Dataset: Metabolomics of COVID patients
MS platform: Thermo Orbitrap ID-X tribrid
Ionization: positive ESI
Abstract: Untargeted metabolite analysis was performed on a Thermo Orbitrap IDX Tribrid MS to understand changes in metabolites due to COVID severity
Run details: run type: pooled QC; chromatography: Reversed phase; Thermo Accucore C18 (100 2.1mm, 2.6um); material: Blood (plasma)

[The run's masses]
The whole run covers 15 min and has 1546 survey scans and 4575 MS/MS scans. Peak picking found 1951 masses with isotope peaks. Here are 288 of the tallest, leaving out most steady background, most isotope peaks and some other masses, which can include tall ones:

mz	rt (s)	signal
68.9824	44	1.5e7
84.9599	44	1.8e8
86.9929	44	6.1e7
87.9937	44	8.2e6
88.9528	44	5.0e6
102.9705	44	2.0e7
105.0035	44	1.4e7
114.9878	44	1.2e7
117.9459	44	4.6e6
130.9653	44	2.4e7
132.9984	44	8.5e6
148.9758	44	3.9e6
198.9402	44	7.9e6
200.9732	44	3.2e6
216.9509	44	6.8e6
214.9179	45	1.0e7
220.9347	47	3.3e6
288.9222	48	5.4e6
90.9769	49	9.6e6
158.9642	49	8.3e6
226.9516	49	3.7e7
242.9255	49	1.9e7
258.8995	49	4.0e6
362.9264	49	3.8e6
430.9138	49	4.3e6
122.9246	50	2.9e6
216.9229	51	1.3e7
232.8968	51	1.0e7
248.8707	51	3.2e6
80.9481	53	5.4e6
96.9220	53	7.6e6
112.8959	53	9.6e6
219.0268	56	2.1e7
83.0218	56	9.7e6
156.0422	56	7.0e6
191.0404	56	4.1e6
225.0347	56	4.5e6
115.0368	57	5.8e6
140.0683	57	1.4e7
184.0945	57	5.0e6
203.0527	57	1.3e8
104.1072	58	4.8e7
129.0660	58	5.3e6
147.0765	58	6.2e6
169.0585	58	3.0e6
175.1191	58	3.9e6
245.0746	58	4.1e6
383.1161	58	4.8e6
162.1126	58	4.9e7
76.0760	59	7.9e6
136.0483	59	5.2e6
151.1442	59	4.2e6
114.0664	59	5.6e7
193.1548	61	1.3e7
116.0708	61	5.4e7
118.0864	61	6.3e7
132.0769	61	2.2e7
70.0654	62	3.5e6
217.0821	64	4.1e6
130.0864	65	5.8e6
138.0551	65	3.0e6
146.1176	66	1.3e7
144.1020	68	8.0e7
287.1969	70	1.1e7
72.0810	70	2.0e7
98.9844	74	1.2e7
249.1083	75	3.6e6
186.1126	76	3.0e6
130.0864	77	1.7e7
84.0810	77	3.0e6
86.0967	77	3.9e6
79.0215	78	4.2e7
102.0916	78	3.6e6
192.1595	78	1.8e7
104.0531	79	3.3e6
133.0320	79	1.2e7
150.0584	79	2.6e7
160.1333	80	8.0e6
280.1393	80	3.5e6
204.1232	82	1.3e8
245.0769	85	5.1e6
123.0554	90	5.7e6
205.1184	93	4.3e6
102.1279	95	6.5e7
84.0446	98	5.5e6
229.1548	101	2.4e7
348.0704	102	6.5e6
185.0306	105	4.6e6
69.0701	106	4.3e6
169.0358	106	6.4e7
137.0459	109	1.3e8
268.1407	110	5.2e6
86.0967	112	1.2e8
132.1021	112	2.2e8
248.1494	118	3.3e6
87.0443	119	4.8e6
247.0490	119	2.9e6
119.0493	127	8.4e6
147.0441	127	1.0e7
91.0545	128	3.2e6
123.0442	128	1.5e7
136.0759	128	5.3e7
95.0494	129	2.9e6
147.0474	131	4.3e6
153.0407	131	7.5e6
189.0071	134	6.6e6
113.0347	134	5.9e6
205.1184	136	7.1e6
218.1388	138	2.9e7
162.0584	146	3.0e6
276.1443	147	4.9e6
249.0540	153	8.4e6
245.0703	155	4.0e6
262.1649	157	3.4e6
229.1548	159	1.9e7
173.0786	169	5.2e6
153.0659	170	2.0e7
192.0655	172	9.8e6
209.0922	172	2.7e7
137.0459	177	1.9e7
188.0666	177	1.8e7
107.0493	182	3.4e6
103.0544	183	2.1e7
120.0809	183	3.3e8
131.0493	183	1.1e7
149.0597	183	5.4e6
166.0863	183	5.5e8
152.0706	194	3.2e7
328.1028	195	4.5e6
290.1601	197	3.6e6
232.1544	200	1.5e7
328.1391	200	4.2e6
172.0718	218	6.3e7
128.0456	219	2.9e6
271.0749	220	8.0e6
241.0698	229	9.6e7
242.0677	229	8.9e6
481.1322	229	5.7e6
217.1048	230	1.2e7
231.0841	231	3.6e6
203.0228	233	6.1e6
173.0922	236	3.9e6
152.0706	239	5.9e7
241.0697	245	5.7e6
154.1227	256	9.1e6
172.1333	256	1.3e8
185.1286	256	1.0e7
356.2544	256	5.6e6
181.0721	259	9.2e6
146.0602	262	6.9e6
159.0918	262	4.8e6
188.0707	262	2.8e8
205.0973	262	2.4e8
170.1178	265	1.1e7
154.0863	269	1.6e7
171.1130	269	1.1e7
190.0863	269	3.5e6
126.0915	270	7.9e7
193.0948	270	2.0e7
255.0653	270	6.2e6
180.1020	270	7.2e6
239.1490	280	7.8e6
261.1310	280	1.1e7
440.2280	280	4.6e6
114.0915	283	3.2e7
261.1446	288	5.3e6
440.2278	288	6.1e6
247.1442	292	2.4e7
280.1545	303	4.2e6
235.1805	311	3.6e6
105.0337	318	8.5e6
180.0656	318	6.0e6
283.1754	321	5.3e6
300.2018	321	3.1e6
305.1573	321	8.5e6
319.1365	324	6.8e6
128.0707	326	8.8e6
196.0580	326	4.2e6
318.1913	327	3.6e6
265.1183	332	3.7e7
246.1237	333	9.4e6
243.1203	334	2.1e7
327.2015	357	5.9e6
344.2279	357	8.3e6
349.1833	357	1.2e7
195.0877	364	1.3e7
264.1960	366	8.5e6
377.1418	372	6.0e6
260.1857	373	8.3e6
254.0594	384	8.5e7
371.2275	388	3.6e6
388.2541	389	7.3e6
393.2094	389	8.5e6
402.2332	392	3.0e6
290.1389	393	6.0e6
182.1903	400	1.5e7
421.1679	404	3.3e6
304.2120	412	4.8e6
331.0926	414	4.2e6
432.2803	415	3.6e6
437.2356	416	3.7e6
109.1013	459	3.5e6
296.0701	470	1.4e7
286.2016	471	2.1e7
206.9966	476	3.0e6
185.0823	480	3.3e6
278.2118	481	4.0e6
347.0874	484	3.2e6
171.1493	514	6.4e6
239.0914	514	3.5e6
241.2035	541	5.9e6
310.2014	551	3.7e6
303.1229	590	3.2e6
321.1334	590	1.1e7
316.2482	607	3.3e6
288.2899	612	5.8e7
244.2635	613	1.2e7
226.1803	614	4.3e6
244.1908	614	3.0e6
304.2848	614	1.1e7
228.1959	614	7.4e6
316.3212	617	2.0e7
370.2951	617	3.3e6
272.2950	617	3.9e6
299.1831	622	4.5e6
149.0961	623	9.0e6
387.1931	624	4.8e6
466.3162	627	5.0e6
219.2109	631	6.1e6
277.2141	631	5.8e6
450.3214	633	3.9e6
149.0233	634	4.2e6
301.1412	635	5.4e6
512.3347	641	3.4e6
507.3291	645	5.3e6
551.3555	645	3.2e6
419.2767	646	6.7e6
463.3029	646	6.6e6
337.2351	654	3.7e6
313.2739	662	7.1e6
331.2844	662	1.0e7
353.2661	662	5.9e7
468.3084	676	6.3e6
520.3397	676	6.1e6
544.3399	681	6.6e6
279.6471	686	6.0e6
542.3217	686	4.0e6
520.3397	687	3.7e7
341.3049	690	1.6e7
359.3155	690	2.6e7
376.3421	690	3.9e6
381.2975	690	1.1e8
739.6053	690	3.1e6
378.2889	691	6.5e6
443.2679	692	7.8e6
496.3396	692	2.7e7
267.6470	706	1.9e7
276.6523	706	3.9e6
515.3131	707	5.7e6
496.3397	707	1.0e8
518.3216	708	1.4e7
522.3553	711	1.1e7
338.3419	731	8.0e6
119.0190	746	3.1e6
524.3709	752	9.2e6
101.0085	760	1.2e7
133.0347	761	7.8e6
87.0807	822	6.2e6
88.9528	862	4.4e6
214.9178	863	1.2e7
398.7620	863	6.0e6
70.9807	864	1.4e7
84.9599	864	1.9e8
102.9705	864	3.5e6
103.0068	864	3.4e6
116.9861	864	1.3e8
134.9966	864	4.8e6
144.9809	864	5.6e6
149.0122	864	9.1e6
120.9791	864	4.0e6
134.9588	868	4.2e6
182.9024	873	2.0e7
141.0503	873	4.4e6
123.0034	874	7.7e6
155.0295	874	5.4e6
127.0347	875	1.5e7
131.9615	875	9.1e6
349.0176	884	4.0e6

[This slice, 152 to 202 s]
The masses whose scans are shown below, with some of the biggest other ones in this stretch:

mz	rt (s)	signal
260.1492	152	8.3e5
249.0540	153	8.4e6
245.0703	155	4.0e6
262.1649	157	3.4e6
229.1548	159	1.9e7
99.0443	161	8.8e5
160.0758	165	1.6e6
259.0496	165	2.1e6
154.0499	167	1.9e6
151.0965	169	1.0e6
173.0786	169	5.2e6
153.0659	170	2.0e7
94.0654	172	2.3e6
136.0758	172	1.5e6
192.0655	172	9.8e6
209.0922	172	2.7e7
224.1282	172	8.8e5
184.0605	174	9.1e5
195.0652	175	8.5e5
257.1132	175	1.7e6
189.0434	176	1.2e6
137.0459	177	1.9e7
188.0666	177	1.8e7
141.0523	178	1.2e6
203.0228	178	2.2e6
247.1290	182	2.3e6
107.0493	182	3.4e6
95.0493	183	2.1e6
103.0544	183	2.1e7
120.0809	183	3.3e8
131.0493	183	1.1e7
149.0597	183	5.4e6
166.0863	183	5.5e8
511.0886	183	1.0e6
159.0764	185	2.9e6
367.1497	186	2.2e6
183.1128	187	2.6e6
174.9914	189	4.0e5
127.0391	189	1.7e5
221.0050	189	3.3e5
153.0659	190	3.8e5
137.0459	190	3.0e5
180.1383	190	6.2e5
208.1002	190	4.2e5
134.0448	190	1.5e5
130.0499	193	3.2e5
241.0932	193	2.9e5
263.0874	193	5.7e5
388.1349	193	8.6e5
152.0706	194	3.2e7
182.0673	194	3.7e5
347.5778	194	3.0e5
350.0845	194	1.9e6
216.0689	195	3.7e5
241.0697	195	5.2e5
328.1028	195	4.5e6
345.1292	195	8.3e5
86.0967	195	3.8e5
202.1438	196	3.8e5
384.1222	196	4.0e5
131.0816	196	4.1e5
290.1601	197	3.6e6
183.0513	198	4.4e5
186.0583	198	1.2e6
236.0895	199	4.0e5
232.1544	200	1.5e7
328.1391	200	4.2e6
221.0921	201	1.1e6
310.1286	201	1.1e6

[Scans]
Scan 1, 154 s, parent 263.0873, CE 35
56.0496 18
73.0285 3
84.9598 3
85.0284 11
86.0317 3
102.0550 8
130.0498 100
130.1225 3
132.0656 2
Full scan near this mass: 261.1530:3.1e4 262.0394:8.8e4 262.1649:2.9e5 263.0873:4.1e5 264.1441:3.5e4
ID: Ion C9H15N2O7+, likely [M+H]+ of C9H14N2O7; structure open. (p = 0.95). Class: Carboxylic acids and derivatives.
Fragment ions: 130.0498: C5H8NO3+ | 102.0550: C4H8NO2+ | 85.0284: C4H5O2+ | 56.0496: C3H6N+
Chance of each structure for C9H14N2O7 [M+H]+: O=CN(CCN(CC(=O)O)CC(=O)O)CC(=O)O (in silico), p=0.21 | none of these, p=0.79

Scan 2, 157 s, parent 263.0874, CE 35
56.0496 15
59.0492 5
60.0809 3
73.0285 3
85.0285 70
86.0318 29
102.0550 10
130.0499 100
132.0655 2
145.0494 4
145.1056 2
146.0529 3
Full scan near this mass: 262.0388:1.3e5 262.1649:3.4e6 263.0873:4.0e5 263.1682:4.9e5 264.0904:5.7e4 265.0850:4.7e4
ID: Ion C9H15N2O7+, likely [M+H]+ of C9H14N2O7; structure open. (p = 0.91) Class: Carboxylic acids and derivatives. This scan alone may not settle the call. The spectrum may be mixed.
Fragment ions: 130.0499: C5H8NO3+ | 102.0550: C4H8NO2+ | 85.0285: C4H5O2+ | 59.0492: C3H7O+ | 56.0496: C3H6N+
Chance of each structure for C9H14N2O7 [M+H]+: O=CN(CCN(CC(=O)O)CC(=O)O)CC(=O)O (in silico), p=0.19 | none of these, p=0.81

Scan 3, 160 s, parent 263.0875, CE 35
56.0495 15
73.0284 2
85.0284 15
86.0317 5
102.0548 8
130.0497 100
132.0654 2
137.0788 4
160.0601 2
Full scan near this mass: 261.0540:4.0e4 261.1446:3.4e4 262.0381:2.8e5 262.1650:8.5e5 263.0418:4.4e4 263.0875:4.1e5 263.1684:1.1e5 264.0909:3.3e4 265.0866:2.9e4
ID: Ion C9H15N2O7+, likely [M+H]+ of C9H14N2O7; structure open. (p = 0.95). Class: Carboxylic acids and derivatives.
Fragment ions: 130.0497: C5H8NO3+ | 102.0548: C4H8NO2+ | 85.0284: C4H5O2+ | 56.0495: C3H6N+
Chance of each structure for C9H14N2O7 [M+H]+: O=CN(CCN(CC(=O)O)CC(=O)O)CC(=O)O (in silico), p=0.21 | none of these, p=0.79

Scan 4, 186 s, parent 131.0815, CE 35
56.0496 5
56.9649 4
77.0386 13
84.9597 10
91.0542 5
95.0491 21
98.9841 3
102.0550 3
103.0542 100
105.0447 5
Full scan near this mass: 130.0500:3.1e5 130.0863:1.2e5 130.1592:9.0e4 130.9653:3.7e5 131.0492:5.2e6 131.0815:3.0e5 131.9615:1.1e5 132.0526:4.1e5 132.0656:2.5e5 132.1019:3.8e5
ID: Composition C5H11N2O2+; not identified further. This scan alone may not settle the call. Much of the strong signal is not assigned to this ion. The spectrum may be mixed.

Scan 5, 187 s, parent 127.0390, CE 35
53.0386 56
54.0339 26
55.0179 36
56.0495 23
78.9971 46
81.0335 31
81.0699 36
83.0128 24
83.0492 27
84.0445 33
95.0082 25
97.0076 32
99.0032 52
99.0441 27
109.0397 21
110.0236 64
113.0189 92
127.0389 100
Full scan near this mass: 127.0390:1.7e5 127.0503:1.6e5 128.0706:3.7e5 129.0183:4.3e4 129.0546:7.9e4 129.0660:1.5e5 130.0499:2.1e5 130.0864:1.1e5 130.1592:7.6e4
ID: Ion formula probably C6H7O3+.

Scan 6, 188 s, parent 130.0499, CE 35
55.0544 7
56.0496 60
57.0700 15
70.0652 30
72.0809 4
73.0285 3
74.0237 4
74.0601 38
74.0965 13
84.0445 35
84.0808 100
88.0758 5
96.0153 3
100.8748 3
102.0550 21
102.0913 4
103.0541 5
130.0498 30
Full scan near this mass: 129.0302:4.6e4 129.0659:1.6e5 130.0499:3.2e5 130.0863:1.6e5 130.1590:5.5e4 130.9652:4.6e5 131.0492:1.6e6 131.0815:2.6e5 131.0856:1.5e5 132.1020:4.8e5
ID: Composition C5H8NO3+; not identified further. (p = 0.95). Class: Carboxylic acids and derivatives.
Fragment ions: 130.0498: C5H8NO3+ precursor | 102.0550: C4H8NO2+ loss of CO | 84.0445: C4H6NO+ loss of CH2O2 | 74.0601: C3H8NO+ loss of C2O2 | 56.0496: C3H6N+ loss of C2H2O3 | 55.0544: C4H7+ loss of CHNO3

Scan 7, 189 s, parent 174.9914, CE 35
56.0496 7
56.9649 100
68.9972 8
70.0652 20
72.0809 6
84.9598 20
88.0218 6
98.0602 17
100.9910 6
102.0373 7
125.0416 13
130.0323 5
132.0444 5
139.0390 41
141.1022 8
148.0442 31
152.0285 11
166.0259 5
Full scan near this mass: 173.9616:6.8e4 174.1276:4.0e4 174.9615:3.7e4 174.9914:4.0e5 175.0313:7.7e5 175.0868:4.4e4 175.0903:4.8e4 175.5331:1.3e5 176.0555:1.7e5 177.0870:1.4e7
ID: Reads as calcium adduct ion (CaC4H7O5+). (p = 0.53) The spectrum may be mixed.

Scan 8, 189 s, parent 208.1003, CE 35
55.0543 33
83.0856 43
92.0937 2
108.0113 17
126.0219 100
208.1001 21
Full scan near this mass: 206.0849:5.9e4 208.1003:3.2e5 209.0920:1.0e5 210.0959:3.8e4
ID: [M+H]+ of C8H17NO3S, probably CHES, O=S(=O)(O)CCNC1CCCCC1. (p = 0.74).
Fragment ions: 208.1001: C8H18NO3S+ precursor | 126.0219: C2H8NO3S+ loss of C6H10 | 108.0113: C2H6NO2S+ | 83.0856: C6H11+ from *C1CCCCC1 | 55.0543: C4H7+
Chance of each structure for C8H17NO3S [M+H]+: CHES, O=S(=O)(O)CCNC1CCCCC1, p=0.74 | none of these, p=0.26

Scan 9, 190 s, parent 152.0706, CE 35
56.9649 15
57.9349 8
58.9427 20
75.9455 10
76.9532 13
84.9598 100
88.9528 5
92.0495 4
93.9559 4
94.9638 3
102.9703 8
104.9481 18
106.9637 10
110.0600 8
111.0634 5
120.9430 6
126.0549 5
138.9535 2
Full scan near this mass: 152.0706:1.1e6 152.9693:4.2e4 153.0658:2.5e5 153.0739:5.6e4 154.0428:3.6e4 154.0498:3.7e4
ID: Ion formula probably C8H10NO2+. Much of the strong signal is not assigned to this ion.

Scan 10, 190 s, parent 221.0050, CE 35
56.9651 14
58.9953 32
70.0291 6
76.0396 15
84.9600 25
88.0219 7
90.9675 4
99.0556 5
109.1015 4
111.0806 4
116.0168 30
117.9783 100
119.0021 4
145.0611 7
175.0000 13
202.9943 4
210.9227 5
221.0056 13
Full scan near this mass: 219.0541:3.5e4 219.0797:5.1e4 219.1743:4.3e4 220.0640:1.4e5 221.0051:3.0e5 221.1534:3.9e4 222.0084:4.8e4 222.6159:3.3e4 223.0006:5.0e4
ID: Ion C6H9N2O3S2+, likely [M+H]+ of C6H8N2O3S2; structure open. (p = 0.84). Class: Carboxylic acids and derivatives.
Fragment ions: 221.0056: C6H9N2O3S2+ precursor | 202.9943: C6H7N2O2S2+ loss of H2O | 175.0000: C5H7N2OS2+ loss of CH2O2 | 145.0611: C5H9N2O3+ loss of CS2 | 117.9783: C3H4NS2+ | 116.0168: C4H6NOS+ | 99.0556: C4H7N2O+ | 88.0219: C3H6NS+ | 76.0396: C2H6NO2+ | 70.0291: C3H4NO+ | 58.9953: C2H3S+
Chance of each structure for C6H8N2O3S2 [M+H]+: O=C(O)CNC(=O)C1CSC(=S)N1, p=0.19 | none of these, p=0.81

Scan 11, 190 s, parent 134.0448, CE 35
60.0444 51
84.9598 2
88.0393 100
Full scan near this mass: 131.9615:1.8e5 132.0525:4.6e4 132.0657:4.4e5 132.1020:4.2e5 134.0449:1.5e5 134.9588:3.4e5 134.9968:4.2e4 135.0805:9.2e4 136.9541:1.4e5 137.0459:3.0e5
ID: [M+H]+ of C4H7NO4, probably Iminodiacetic acid, O=C(O)CNCC(=O)O. (p = 0.79). Class: Carboxylic acids and derivatives.
Fragment ions: 88.0393: C3H6NO2+ loss of CH2O2 | 60.0444: C2H6NO+ loss of C2H2O3
Chance of each structure for C4H7NO4 [M+H]+: Iminodiacetic acid, O=C(O)CNCC(=O)O, p=0.79 | none of these, p=0.21

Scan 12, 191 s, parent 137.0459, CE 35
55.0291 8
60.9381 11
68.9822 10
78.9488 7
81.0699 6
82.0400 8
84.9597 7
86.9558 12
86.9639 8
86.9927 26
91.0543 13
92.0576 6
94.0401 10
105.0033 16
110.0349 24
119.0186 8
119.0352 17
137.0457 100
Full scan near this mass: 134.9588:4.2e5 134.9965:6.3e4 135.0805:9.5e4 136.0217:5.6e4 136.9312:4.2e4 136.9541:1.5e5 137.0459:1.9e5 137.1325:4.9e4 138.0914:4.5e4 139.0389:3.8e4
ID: Ion C5H5N4O+, likely [M+H]+ of C5H4N4O; structure open. The spectrum may be mixed.

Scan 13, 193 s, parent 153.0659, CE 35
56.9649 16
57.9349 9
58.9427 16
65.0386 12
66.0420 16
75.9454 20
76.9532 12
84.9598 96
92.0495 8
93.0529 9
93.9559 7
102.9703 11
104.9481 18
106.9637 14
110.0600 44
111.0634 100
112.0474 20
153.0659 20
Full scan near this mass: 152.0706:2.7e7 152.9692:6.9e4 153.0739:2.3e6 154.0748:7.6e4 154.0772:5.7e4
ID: Losses from the precursor: HNCO to 110.0600. By mass alone: 110.0600 C6H8NO+, 92.0495 C6H6N+, 65.0386 C5H5+. The spectrum may be mixed.

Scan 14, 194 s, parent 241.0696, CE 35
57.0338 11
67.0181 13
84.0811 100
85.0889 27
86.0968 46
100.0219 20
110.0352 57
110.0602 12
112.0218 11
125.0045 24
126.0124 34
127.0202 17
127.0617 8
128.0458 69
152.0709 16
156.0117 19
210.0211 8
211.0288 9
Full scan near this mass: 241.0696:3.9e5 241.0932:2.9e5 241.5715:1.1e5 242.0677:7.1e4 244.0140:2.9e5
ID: By mass alone: 110.0602 C6H8NO+, 110.0352 C4H4N3O+, 67.0181 C4H3O+, 57.0338 C3H5O+. Ranked ion formulas (unconfirmed): C5H14N4O5P+ 0.11. The spectrum may be mixed.

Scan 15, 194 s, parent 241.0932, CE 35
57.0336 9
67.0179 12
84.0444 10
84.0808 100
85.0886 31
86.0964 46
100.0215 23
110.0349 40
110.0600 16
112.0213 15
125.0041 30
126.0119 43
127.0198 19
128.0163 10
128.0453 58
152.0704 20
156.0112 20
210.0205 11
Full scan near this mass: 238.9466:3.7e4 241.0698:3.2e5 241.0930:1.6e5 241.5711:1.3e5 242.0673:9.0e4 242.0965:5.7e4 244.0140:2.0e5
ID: By mass alone: 152.0704 C8H10NO2+, 110.0600 C6H8NO+, 110.0349 C4H4N3O+, 86.0964 C5H12N+, 84.0808 C5H10N+, 84.0444 C4H6NO+, 67.0179 C4H3O+, 57.0336 C3H5O+. Often a marker: 86.0964 (leucine or isoleucine immonium), 84.0808 (lysine or pipecolate immonium); isomers are possible. The spectrum may be mixed.

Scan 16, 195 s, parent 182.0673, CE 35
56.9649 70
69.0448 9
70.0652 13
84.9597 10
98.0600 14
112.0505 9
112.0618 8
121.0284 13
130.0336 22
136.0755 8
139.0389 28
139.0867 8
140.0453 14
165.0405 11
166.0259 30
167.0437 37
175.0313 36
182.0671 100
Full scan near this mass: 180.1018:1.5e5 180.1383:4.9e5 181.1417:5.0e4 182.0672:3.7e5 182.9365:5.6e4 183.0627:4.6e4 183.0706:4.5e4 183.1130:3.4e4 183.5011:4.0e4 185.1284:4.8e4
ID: Ion formula probably C6H8N5O2+. This spectrum alone may not be enough to confirm it.

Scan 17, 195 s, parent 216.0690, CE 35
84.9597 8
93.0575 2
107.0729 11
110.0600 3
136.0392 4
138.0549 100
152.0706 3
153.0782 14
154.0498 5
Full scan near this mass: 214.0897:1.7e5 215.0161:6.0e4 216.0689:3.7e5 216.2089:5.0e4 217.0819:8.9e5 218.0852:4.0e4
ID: Tentatively 3,4-dimethoxy-2-(methylsulfinylmethyl)pyridine, COc1ccnc(CS(C)=O)c1OC (C9H13NO3S, [M+H]+). (p = 0.60). Class: Pyridines and derivatives.
Fragment ions: 154.0498: C7H8NO3+ loss of C2H6S | 153.0782: C8H11NO2+• | 138.0549: C7H8NO2+ loss of C2H6OS | 136.0392: C7H6NO2+ | 107.0729: C7H9N+•
Chance of each structure for C9H13NO3S [M+H]+: 3,4-dimethoxy-2-(methylsulfinylmethyl)pyridine, COc1ccnc(CS(C)=O)c1OC, p=0.60 | none of these, p=0.40

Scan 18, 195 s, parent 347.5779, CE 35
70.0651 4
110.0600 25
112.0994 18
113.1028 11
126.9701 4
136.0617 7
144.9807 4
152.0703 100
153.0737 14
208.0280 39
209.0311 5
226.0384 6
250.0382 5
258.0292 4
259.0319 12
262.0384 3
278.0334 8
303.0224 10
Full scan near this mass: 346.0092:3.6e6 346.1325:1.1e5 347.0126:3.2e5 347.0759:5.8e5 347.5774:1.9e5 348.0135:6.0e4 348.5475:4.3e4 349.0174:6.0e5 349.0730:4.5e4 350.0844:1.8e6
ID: By mass alone: 136.0617 C5H6N5+, 110.0600 C6H8NO+. The spectrum may be mixed.

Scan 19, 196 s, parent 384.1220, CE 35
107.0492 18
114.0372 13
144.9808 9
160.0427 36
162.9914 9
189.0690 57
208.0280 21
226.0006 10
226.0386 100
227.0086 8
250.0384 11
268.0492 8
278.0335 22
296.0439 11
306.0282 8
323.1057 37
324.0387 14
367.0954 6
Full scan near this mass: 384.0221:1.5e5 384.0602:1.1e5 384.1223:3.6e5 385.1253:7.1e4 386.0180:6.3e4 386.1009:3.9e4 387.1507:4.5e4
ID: Ion C16H22N3O6S+, likely [M+H]+ of C16H21N3O6S; structure open. This scan alone may not settle the call. (p = 0.75).
Fragment ions: 367.0954: C16H19N2O6S+ loss of NH3 | 323.1057: C15H19N2O4S+ loss of CH3NO2 | 250.0384: C8H12NO6S+ | 226.0386: C6H12NO6S+ | 208.0280: C6H10NO5S+ | 160.0427: C6H10NO2S+ | 144.9808: CH5O6S+ | 114.0372: C5H8NS+ | 107.0492: C7H7O+
Chance of each structure for C16H21N3O6S [M+H]+: amoxicilloic acid, CC1(C)SC(C(NC(=O)C(N)c2ccc(O)cc2)C(=O)O)NC1C(=O)O, p=0.36 | CC(C)(S)C(N=CC(NC(=O)C(N)c1ccc(O)cc1)C(=O)O)C(=O)O, p=0.03 | none of these, p=0.61

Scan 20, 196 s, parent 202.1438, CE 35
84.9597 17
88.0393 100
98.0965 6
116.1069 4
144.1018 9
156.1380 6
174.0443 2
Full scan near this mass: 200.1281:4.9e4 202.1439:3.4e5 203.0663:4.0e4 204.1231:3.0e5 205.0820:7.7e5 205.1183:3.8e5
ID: Ion C10H20NO3+, likely [M+H]+ of C10H19NO3; structure open. (p = 0.94). Class: Carboxylic acids and derivatives.
Fragment ions: 156.1380: C9H18NO+ loss of CH2O2 | 144.1018: C7H14NO2+ loss of C3H6O | 98.0965: C6H12N+ | 88.0393: C3H6NO2+
Chance of each structure for C10H19NO3 [M+H]+: CC(=O)CCNC(CC(C)C)C(=O)O (in silico), p=0.21 | none of these, p=0.79

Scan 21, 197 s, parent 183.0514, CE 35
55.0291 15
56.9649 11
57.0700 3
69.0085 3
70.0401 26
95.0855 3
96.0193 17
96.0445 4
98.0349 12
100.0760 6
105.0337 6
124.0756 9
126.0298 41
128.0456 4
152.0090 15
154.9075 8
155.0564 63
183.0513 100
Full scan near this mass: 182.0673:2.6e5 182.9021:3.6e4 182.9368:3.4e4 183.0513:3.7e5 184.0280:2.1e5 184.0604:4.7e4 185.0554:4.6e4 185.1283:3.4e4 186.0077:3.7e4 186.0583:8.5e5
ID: 1-methyluric acid, C6H6N4O3, [M+H]+, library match (level 2). SMILES Cn1c(=O)[nH]c2[nH]c(=O)[nH]c2c1=O. Class: Imidazopyrimidines.
Fragment ions: 183.0513: C6H7N4O3+ precursor | 155.0564: C5H7N4O2+ loss of CO | 128.0456: C4H6N3O2+ loss of C2HNO | 126.0298: C4H4N3O2+ loss of C2H3NO | 98.0349: C3H4N3O+ loss of C3H3NO2 | 96.0193: C3H2N3O+ loss of C3H5NO2 | 69.0085: C2HN2O+ | 55.0291: C2H3N2+

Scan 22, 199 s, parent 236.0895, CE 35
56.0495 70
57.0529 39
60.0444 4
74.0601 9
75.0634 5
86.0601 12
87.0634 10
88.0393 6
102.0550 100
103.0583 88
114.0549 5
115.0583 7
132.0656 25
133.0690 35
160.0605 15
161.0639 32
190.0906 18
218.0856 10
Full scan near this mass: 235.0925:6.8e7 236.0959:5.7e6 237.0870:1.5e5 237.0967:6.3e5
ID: By mass alone: 160.0605 C6H10NO4+, 132.0656 C5H10NO3+, 114.0549 C5H8NO2+, 102.0550 C4H8NO2+, 88.0393 C3H6NO2+, 86.0601 C4H8NO+, 74.0601 C3H8NO+, 56.0495 C3H6N+. The spectrum may be mixed.

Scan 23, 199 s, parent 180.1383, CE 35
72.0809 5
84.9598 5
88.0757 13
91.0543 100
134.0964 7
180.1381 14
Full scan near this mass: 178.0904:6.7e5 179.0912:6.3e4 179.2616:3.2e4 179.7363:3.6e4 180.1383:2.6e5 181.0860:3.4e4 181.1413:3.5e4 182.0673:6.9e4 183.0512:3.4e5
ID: Composition C11H18NO+; not identified further. (p = 1.00). Class: Benzene and substituted derivatives.
Fragment ions: 180.1381: C11H18NO+ precursor | 134.0964: C9H12N+ loss of C2H6O | 91.0543: C7H7+ loss of C4H11NO | 88.0757: C4H10NO+ loss of C7H8 | 72.0809: C4H10N+

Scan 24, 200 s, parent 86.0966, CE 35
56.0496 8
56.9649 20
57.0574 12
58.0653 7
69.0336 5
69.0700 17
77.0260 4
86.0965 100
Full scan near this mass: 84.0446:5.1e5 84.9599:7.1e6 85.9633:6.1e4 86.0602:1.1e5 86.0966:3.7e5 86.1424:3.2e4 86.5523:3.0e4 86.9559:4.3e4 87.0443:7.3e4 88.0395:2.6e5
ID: Composition C5H12N+; not identified further. (p = 1.00).
Fragment ions: 86.0965: C5H12N+ precursor | 69.0700: C5H9+ loss of NH3 | 58.0653: C3H8N+ loss of C2H4 | 56.0496: C3H6N+ loss of C2H6

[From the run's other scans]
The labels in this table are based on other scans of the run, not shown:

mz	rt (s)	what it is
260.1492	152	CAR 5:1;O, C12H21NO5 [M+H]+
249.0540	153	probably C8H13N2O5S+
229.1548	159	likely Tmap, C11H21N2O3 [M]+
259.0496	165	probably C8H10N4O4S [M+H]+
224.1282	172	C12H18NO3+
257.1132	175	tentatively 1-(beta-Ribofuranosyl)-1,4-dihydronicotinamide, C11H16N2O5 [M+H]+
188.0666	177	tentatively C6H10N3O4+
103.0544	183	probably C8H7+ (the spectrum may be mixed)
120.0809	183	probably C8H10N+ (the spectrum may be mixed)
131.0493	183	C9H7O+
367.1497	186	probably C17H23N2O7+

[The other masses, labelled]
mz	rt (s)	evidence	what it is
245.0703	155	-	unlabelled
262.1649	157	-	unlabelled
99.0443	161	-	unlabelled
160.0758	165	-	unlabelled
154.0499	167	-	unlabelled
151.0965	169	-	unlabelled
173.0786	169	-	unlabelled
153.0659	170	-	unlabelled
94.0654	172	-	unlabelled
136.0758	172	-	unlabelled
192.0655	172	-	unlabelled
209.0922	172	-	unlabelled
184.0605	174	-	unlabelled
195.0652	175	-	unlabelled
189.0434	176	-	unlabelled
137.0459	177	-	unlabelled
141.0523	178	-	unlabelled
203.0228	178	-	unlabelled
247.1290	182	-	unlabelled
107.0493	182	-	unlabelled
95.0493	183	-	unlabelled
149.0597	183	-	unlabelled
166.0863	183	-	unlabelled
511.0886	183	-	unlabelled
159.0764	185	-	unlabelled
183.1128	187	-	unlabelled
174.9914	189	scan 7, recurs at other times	probably a calcium adduct ion (perhaps background, or a peak's tail)
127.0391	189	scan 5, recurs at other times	tentatively C6H7O3+ (perhaps background, or a peak's tail)
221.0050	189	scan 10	probably C6H8N2O3S2 [M+H]+
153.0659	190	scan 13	unlabelled
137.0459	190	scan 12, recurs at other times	probably C5H4N4O [M+H]+ (the spectrum may be mixed) (perhaps background, or a peak's tail)
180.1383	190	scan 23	C11H18NO+
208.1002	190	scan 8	likely CHES, C8H17NO3S [M+H]+, usually a lab contaminant
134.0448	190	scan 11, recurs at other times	likely Iminodiacetic acid, C4H7NO4 [M+H]+ (perhaps background, or a peak's tail)
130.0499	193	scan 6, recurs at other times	C5H8NO3+ (perhaps background, or a peak's tail)
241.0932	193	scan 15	unlabelled
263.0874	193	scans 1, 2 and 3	probably C9H14N2O7 [M+H]+
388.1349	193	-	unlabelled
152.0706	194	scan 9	tentatively C8H10NO2+ (the spectrum may be mixed)
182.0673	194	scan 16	tentatively C6H8N5O2+
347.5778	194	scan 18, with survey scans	probably an isotope peak of 347.0760
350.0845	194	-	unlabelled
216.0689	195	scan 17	tentatively 3,4-dimethoxy-2-(methylsulfinylmethyl)pyridine, C9H13NO3S [M+H]+
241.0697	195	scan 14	unlabelled
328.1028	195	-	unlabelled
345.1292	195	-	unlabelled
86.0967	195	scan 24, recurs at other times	C5H12N+ (perhaps background, or a peak's tail)
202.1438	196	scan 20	probably C10H19NO3 [M+H]+
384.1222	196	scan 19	probably C16H21N3O6S [M+H]+
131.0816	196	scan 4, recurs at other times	probably C5H11N2O2+ (the spectrum may be mixed) (perhaps background, or a peak's tail)
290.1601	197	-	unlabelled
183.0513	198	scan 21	putatively 1-methyluric acid, C6H6N4O3 [M+H]+
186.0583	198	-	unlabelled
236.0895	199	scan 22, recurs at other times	unlabelled (perhaps background, or a peak's tail)
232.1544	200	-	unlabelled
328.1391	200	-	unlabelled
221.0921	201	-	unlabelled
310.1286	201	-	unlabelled